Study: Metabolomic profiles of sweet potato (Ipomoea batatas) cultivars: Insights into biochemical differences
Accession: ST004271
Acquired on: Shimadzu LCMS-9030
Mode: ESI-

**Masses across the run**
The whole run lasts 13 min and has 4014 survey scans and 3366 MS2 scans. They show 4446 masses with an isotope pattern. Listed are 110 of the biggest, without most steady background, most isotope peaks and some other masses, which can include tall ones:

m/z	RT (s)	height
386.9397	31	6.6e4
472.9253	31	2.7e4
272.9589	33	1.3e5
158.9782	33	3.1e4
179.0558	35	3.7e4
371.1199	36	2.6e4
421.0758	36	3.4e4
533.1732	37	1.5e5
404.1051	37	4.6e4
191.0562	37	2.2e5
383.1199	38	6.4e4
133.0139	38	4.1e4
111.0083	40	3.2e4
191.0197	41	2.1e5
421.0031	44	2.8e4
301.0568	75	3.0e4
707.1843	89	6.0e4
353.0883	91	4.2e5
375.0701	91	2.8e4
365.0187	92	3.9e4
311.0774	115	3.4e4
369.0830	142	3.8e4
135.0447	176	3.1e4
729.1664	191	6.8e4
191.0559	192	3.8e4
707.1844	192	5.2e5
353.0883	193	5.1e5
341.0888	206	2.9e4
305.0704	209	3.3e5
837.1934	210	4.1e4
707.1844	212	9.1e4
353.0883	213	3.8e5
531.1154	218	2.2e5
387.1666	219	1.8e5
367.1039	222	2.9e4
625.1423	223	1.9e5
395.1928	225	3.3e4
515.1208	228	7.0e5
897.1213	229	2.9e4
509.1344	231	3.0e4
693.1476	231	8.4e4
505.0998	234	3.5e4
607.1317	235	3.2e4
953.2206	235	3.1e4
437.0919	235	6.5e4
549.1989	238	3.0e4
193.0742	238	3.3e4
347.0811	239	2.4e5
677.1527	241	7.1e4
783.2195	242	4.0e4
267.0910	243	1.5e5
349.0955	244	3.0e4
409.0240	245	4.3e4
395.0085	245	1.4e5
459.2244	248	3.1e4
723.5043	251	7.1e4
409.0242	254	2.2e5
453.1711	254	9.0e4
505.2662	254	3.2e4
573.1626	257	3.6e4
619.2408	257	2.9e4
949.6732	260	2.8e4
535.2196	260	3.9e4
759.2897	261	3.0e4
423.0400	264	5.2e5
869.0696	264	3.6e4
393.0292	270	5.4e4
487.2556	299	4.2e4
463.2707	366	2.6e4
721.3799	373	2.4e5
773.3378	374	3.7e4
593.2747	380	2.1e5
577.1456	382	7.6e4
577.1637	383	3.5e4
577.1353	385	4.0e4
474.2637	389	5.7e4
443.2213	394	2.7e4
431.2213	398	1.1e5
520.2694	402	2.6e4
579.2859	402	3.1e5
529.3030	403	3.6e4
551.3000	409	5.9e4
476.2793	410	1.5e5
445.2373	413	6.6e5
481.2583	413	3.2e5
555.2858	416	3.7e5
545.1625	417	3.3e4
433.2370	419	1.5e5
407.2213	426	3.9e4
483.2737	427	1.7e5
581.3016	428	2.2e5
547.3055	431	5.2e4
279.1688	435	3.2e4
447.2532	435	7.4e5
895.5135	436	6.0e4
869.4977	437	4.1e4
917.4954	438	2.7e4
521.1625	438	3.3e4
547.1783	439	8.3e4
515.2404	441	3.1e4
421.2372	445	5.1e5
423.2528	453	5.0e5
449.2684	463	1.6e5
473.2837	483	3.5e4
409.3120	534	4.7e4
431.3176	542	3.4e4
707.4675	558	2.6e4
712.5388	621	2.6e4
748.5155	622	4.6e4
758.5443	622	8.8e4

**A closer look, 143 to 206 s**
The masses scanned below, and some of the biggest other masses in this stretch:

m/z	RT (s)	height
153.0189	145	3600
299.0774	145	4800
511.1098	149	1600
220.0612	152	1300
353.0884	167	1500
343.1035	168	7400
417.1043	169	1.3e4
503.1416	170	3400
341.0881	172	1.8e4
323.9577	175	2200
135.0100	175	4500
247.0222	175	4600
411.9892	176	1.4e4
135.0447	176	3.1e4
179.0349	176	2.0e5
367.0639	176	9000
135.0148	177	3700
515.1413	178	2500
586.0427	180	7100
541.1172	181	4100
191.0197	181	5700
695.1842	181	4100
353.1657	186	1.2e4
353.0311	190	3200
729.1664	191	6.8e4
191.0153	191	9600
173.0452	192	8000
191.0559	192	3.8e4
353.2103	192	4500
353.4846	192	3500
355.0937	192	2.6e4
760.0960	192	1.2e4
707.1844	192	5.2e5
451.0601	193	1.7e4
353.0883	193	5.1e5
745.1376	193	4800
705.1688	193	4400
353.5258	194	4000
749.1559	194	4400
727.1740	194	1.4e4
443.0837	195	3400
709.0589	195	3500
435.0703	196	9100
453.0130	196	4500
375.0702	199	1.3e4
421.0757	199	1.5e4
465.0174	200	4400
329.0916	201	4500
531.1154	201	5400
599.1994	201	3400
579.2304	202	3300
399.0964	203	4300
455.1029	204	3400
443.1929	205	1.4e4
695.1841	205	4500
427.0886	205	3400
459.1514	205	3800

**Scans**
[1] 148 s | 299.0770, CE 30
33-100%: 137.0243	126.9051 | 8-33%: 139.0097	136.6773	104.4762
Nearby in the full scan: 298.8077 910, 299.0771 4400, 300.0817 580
C13H15O8-; most likely C13H16O8 as [M-H]-. No structure assigned. A better scan would help confirm this.
Ranked candidates for C13H16O8 [M-H]-: glucosyl salicylate, O=C(OC1OC(CO)C(O)C(O)C1O)c1ccccc1O: 0.10; O=C(O)c1cccc(OC2OC(CO)C(O)C(O)C2O)c1: 0.03; 1-(4-Hydroxybenzoyl)glucose, O=C(OC1OC(CO)C(O)C(O)C1O)c1ccc(O)cc1: 0.03; something else: 0.84
Peak assignments: m/z 137.0243 C7H5O3-

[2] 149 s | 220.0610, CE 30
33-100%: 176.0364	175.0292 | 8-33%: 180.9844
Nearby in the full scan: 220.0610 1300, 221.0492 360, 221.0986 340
Composition C11H10NO4-; not identified further. A better scan would help confirm this.

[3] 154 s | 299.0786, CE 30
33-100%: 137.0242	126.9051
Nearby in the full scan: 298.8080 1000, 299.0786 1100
Composition C13H15O8-; not identified further. A better scan would help confirm this. Some main peaks are unassigned, so the spectrum may be mixed.

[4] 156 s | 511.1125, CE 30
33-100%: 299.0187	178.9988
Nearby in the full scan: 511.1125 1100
Best ion formula, uncertain: C22H23O14-. A better scan would help confirm this.

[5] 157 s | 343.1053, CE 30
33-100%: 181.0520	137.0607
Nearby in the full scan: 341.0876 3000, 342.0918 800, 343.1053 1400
Best ion formula, uncertain: C15H19O9-.
Peak assignments: m/z 137.0607 C8H9O2-

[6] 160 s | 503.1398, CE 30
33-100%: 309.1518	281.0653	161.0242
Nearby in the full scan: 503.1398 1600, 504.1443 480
Best ion formula, uncertain: C21H27O14-.
Peak assignments: m/z 161.0242 C9H5O3-; m/z 281.0653 C13H13O7-

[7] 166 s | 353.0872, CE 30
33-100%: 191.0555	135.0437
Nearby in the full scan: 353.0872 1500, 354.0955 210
[M-H]- of C16H18O9, probably Chlorogenic Acid, O=C(C=Cc1ccc(O)c(O)c1)OC1CC(O)(C(=O)O)CC(O)C1O. Likely class: Cinnamic acids and derivatives.
Ranked candidates for C16H18O9 [M-H]-: Chlorogenic Acid, O=C(C=Cc1ccc(O)c(O)c1)OC1CC(O)(C(=O)O)CC(O)C1O: 0.84; Cryptochlorogenic acid, O=C(C=Cc1ccc(O)c(O)c1)OC1C(O)CC(O)(C(=O)O)CC1O: 0.04; something else: 0.12
Peak assignments: m/z 191.0555 C7H11O6- quinate

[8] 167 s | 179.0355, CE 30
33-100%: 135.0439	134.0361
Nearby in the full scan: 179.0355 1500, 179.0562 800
Composition C9H7O4-; not identified further. A better scan would help confirm this.

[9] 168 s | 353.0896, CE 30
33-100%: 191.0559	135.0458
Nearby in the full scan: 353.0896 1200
[M-H]- of C16H18O9, probably Chlorogenic Acid, O=C(C=Cc1ccc(O)c(O)c1)OC1CC(O)(C(=O)O)CC(O)C1O. Likely class: Cinnamic acids and derivatives.
Ranked candidates for C16H18O9 [M-H]-: Chlorogenic Acid, O=C(C=Cc1ccc(O)c(O)c1)OC1CC(O)(C(=O)O)CC(O)C1O: 0.84; Cryptochlorogenic acid, O=C(C=Cc1ccc(O)c(O)c1)OC1C(O)CC(O)(C(=O)O)CC1O: 0.04; something else: 0.12
Peak assignments: m/z 135.0458 C8H7O2- (*C=Cc1ccc(O)c(O)c1); m/z 191.0559 C7H11O6- quinate

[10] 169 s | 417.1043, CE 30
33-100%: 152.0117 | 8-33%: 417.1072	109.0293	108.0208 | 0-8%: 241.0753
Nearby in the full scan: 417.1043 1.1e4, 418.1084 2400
Tentatively O=C(O)c1cc(OC2OCC(O)C(O)C2OC2OCC(O)(CO)C2O)ccc1O or a related isomer (C17H22O12, [M-H]-). Likely class: Organooxygen compounds.
Ranked candidates for C17H22O12 [M-H]-: O=C(O)c1cc(OC2OCC(O)C(O)C2OC2OCC(O)(CO)C2O)ccc1O: 0.30; something else: 0.70
Peak assignments: m/z 108.0208 C6H4O2-•; m/z 109.0293 C6H5O2-; m/z 152.0117 C7H4O4-•; m/z 417.1072 precursor

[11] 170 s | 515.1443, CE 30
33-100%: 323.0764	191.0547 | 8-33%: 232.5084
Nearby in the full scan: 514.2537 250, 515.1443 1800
C22H27O14-; most likely C22H28O14 as [M-H]-. No structure assigned.

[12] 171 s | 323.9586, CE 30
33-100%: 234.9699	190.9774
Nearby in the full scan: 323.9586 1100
Likely inorganic or metal-containing ion. A better scan would help confirm this.

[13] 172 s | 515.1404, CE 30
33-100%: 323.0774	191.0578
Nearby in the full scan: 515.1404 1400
Best ion formula, uncertain: C22H27O14-.
Peak assignments: m/z 323.0774 C15H15O8-

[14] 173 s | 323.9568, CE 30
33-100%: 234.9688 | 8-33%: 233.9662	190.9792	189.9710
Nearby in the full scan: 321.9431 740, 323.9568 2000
Likely inorganic or metal-containing ion. A better scan would help confirm this.

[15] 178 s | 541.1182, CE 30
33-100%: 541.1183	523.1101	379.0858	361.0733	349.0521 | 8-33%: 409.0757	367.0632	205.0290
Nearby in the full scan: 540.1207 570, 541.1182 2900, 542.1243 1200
Ranked ion formulas (unconfirmed): C17H26N4O14P- 0.32. Mass differences fit C5H8O4 to 409.0757.

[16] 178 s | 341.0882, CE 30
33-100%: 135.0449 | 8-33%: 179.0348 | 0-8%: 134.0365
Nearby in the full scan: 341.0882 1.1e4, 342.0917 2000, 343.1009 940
C15H17O9-; most likely C15H18O9 as [M-H]-. No structure assigned. Likely class: Organooxygen compounds.
Ranked candidates for C15H18O9 [M-H]-: Glucocaffeic acid, O=C(O)C=Cc1ccc(OC2OC(CO)C(O)C(O)C2O)c(O)c1: 0.10; Caffeic acid hexoside, O=C(C=Cc1ccc(O)c(O)c1)OC1OC(CO)C(O)C(O)C1O: 0.10; Caffeic acid 3-glucoside, O=C(O)C=Cc1ccc(O)c(OC2OC(CO)C(O)C(O)C2O)c1: 0.06; something else: 0.74
Peak assignments: m/z 135.0449 C8H7O2-; m/z 179.0348 C9H7O4-

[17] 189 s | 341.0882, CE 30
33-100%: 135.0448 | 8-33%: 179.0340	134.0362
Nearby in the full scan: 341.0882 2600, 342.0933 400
C15H17O9-; most likely C15H18O9 as [M-H]-. No structure assigned. Likely class: Organooxygen compounds.
Ranked candidates for C15H18O9 [M-H]-: Glucocaffeic acid, O=C(O)C=Cc1ccc(OC2OC(CO)C(O)C(O)C2O)c(O)c1: 0.10; Caffeic acid hexoside, O=C(C=Cc1ccc(O)c(O)c1)OC1OC(CO)C(O)C(O)C1O: 0.10; Caffeic acid 3-glucoside, O=C(O)C=Cc1ccc(O)c(OC2OC(CO)C(O)C(O)C2O)c1: 0.06; something else: 0.74
Peak assignments: m/z 135.0448 C8H7O2-; m/z 179.0340 C9H7O4-

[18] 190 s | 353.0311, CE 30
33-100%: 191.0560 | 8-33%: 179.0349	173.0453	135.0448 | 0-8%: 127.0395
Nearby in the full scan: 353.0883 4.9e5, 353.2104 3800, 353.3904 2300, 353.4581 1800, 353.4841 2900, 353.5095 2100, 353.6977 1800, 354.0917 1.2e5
Ranked ion formulas (unconfirmed): C10H15N2O8P2- 0.46. The spectrum may be mixed.

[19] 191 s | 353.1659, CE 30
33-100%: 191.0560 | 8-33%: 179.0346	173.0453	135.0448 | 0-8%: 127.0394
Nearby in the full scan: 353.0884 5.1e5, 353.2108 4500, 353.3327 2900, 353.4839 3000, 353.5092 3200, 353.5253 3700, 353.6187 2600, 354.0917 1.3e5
Ranked ion formulas (unconfirmed): C15H29O7S- 0.35. The spectrum may be mixed.

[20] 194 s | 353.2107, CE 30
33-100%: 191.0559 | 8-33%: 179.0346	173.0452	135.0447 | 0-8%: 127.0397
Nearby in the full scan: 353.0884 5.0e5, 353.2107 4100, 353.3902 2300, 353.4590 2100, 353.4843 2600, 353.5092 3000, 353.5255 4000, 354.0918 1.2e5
Ranked ion formulas (unconfirmed): C16H34O6P- 0.87. Top candidate: [M-H]- of C16H35O6P. Assuming C16H34O6P-: fragments: 135.0447 C8H7O2-, 127.0397 C6H7O3-. The spectrum may be mixed.

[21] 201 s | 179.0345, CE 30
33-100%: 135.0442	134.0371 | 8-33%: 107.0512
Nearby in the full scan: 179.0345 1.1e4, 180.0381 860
Composition C9H7O4-; not identified further. Possibly formed in the source.
Peak assignments: m/z 134.0371 C8H6O2-•; m/z 135.0442 C8H7O2-

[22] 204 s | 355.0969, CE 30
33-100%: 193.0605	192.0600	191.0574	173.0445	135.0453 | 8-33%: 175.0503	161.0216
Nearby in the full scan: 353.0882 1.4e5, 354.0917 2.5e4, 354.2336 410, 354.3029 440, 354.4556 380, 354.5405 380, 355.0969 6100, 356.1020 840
Best ion formula, uncertain: C16H17O9-. The selected precursor is its M+2 isotope peak.

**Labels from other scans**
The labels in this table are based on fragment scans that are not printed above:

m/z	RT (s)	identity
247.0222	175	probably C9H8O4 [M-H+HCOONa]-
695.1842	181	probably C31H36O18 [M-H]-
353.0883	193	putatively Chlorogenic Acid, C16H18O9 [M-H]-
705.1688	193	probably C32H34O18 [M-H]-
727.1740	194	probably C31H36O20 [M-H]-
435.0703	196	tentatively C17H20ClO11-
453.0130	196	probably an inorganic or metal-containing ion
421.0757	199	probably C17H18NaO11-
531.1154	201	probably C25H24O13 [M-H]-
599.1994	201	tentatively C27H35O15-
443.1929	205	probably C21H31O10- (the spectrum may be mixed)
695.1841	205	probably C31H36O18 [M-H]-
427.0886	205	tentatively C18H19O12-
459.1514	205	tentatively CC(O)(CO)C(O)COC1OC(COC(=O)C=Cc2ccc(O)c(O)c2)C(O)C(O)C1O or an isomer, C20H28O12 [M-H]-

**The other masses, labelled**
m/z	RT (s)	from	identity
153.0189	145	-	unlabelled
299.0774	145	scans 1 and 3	probably C13H16O8 [M-H]-
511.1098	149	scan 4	tentatively C22H23O14-
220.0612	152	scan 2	probably C11H10NO4-
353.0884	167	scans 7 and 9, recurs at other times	likely Chlorogenic Acid, C16H18O9 [M-H]- (perhaps background, or a peak's tail)
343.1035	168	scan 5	tentatively C15H19O9-
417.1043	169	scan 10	tentatively O=C(O)c1cc(OC2OCC(O)C(O)C2OC2OCC(O)(CO)C2O)ccc1O or an isomer, C17H22O12 [M-H]-
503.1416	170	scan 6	tentatively C21H27O14-
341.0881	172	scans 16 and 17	probably C15H18O9 [M-H]-
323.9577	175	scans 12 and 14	probably an inorganic or metal-containing ion
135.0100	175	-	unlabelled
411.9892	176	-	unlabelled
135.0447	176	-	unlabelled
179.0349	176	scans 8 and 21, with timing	probably [M-H]- of the molecule that gives 247.0222 (C9H8O4)
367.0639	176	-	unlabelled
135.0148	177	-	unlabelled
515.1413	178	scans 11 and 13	probably C22H28O14 [M-H]-
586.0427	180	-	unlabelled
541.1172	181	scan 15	unlabelled
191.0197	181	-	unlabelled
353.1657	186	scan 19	unlabelled
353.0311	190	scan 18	unlabelled
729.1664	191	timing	probably [2M+Na-2H]- of the molecule that gives 353.0883 (putatively Chlorogenic Acid)
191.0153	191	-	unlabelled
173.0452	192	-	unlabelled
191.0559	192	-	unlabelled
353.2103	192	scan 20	unlabelled
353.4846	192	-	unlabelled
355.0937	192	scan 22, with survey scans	probably an isotope peak of 353.0883
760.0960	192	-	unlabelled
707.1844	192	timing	probably [2M-H]- of the molecule that gives 353.0883 (putatively Chlorogenic Acid)
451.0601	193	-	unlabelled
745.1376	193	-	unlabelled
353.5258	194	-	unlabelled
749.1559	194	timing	probably [M+Na-2H]- of the molecule that gives 727.1740 (C31H36O20)
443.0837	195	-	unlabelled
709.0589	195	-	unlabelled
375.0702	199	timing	probably [M+Na-2H]- of the molecule that gives 353.0883 (putatively Chlorogenic Acid)
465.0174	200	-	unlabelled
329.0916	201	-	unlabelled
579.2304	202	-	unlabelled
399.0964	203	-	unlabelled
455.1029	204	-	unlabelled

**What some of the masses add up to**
- At 175 s, 2 masses probably come from one molecule, C9H8O4: 247.0222 [M-H+HCOONa]- and 179.0349 [M-H]-.
- At 193 s, 4 masses probably come from one molecule, putatively Chlorogenic Acid (C16H18O9): 353.0883 [M-H]-, 375.0702 [M+Na-2H]-, 707.1844 [2M-H]- and 729.1664 [2M+Na-2H]-.
- At 194 s, 2 masses probably come from one molecule, C31H36O20: 727.1740 [M-H]- and 749.1559 [M+Na-2H]-.